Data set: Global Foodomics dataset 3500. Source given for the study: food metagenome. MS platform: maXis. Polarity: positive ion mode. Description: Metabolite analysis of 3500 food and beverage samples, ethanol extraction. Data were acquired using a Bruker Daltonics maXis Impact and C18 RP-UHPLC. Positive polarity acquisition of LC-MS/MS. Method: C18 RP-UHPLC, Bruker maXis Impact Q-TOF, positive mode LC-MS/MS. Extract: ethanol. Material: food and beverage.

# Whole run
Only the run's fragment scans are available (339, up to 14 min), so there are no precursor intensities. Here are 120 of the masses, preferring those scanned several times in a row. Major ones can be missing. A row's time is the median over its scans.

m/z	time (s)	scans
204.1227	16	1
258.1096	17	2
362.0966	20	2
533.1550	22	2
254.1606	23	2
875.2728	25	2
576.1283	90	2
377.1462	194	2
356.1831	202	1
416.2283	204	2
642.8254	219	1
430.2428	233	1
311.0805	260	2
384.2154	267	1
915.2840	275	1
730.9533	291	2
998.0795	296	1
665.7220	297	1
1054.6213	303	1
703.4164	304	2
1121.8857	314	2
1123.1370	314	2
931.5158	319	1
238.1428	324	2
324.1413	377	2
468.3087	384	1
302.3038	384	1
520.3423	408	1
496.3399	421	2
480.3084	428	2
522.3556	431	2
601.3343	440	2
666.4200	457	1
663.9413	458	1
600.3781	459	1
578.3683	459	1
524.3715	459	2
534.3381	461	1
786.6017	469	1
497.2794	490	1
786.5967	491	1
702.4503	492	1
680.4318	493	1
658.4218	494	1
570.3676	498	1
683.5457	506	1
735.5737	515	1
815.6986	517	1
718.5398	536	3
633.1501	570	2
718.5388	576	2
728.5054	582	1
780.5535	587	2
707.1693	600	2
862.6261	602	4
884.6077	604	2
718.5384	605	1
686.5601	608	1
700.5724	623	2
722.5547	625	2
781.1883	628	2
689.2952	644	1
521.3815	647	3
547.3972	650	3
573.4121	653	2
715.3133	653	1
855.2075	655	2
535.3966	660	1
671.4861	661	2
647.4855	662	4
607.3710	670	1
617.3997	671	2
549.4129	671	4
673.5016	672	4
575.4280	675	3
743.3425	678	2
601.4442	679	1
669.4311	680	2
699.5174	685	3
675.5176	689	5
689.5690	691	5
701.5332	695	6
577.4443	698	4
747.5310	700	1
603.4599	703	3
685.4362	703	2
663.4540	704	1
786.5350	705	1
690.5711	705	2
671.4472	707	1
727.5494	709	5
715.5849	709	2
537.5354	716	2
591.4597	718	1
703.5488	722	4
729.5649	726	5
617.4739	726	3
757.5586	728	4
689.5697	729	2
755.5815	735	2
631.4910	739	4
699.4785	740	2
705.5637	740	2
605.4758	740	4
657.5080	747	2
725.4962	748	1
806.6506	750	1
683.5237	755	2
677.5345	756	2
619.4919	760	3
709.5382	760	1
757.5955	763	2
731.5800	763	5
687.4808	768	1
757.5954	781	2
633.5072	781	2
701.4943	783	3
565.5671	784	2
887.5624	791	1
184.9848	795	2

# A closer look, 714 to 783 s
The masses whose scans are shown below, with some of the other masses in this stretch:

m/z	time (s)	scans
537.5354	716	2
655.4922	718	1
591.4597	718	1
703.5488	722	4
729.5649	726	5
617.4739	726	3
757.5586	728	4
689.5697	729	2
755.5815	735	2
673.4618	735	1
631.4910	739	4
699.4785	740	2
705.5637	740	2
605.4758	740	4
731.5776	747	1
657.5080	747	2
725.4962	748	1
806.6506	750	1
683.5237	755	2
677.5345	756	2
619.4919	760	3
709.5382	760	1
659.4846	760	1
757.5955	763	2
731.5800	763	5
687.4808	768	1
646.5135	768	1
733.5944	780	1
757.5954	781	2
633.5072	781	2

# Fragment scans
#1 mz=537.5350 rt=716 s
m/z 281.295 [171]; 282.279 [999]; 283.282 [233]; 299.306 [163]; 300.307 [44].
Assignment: [M+H]+ of C34H68N2O2; a weak lead is N-[2-(hexadecanoylamino)ethyl]hexadecanamide, CCCCCCCCCCCCCCCC(=O)NCCNC(=O)CCCCCCCCCCCCCCC or something close to it. Estimated probability 0.68. Class: Fatty Acyls.
Peak formulas, by exact mass:
299.306 = C18H39N2O+
282.279 = C18H36NO+
281.295 = C18H37N2+

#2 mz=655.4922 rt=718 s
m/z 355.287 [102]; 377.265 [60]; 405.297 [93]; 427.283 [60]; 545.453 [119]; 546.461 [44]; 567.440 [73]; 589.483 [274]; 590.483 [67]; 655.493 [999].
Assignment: Likely formula C39H68O6 ([M+Na]+, ion C39H68NaO6+). Estimated probability 0.83. Class: Glycerolipids.
Peak formulas, by exact mass:
655.493 = precursor
589.483 = C37H65O5+ (loss of C2H3NaO)
567.440 = C37H59O4+
377.265 = C21H38NaO4+

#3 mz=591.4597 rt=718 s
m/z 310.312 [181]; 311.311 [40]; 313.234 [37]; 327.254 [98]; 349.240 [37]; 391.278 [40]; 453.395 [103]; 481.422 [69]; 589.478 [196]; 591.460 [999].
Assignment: The ion is C34H64NaO6+. This scan alone may not settle the call.

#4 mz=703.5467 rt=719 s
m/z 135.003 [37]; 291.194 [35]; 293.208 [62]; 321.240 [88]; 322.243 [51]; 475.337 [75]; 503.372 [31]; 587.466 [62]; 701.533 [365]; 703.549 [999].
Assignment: Tentative composition C41H76NaO7+.

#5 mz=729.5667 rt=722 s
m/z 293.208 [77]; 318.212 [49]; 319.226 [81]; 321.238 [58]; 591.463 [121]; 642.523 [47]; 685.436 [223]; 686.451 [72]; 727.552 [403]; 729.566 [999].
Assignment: Tentative composition C43H78NaO7+. This scan alone may not settle the call.

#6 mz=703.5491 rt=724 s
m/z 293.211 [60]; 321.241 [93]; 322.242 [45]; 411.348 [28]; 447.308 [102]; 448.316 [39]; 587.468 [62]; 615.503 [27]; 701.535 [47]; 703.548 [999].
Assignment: Tentative composition C41H76NaO7+.
Peak formulas, by exact mass:
703.548 = precursor
447.308 = C25H44NaO5+
321.241 = C20H33O3+
293.211 = C18H29O3+

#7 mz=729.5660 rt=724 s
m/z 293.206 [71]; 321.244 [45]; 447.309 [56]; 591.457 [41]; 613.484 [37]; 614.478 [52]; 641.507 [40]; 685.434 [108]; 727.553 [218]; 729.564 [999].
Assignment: Tentative composition C43H78NaO7+. This scan alone may not settle the call.

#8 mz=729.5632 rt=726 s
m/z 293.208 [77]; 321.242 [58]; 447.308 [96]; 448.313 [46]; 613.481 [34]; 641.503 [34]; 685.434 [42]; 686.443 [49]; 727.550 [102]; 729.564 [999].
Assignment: Tentative composition C43H78NaO7+.

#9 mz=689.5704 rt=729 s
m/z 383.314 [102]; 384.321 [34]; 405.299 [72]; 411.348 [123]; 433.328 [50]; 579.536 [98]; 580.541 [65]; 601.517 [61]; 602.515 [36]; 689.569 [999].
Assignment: The ion is C41H78NaO6+. Estimated probability 0.99. Class: Glycerolipids.
Peak formulas, by exact mass:
689.569 = precursor
579.536 = C37H71O4+ (loss of C4H7NaO2)
433.328 = C25H46NaO4+
383.314 = C23H43O4+

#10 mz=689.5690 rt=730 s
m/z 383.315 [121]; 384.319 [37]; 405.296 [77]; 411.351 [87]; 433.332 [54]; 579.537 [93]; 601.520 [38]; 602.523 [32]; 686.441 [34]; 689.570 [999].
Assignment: Tentative composition C41H78NaO6+. This scan alone may not settle the call.

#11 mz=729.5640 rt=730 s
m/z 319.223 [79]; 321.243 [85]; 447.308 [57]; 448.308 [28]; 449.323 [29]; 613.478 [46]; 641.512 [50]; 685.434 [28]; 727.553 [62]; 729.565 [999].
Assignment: Tentative composition C43H78NaO7+.
Peak formulas, by exact mass:
729.565 = precursor
613.478 = C37H66NaO5+ (loss of C6H12O2)
321.243 = C20H33O3+
319.223 = C18H32NaO3+

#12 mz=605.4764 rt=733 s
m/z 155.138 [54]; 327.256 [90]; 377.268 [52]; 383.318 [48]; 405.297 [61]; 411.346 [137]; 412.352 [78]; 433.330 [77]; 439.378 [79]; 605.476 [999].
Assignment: The ion is C35H66NaO6+. This scan alone may not settle the call.

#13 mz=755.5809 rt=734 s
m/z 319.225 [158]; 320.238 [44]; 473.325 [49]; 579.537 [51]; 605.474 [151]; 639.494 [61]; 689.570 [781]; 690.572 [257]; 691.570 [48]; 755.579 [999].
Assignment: Tentative composition C45H80NaO7+.
Peak formulas, by exact mass:
755.579 = precursor
639.494 = C39H68NaO5+ (loss of C6H12O2)
473.325 = C29H45O5+
319.225 = C20H31O3+

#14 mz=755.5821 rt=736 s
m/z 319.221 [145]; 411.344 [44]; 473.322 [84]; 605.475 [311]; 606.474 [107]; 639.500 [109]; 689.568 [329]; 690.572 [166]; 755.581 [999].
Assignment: Tentative composition C45H80NaO7+.
Peak formulas, by exact mass:
755.581 = precursor
473.322 = C27H46NaO5+

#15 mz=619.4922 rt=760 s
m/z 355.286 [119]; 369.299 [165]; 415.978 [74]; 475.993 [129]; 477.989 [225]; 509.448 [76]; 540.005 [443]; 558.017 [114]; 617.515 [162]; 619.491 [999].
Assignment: The ion is C36H68NaO6+.

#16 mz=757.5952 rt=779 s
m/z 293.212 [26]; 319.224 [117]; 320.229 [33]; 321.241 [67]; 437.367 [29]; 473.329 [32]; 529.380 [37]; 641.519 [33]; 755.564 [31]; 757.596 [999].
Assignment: Tentative composition C45H82NaO7+. This scan alone may not settle the call.

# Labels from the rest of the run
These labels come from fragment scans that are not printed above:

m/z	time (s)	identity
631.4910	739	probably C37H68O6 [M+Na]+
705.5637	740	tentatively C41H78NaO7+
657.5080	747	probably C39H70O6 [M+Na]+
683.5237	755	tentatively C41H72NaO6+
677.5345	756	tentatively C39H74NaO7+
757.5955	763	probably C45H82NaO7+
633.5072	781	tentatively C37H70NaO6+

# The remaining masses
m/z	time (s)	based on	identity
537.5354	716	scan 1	tentatively N-[2-(hexadecanoylamino)ethyl]hexadecanamide or an isomer, C34H68N2O2 [M+H]+, usually a lab contaminant
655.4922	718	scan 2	probably C39H68O6 [M+Na]+
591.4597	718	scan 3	probably C34H64NaO6+
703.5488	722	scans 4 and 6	tentatively C41H76NaO7+
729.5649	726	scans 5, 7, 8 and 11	tentatively C43H78NaO7+
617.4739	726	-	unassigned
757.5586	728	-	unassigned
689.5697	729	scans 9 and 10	C41H78NaO6+
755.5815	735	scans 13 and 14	tentatively C45H80NaO7+
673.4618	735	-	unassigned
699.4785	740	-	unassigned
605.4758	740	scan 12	probably C35H66NaO6+
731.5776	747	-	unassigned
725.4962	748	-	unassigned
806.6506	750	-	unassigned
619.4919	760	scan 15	probably C36H68NaO6+
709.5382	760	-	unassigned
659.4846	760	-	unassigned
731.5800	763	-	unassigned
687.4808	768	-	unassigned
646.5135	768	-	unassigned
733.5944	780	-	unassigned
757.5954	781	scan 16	tentatively C45H82NaO7+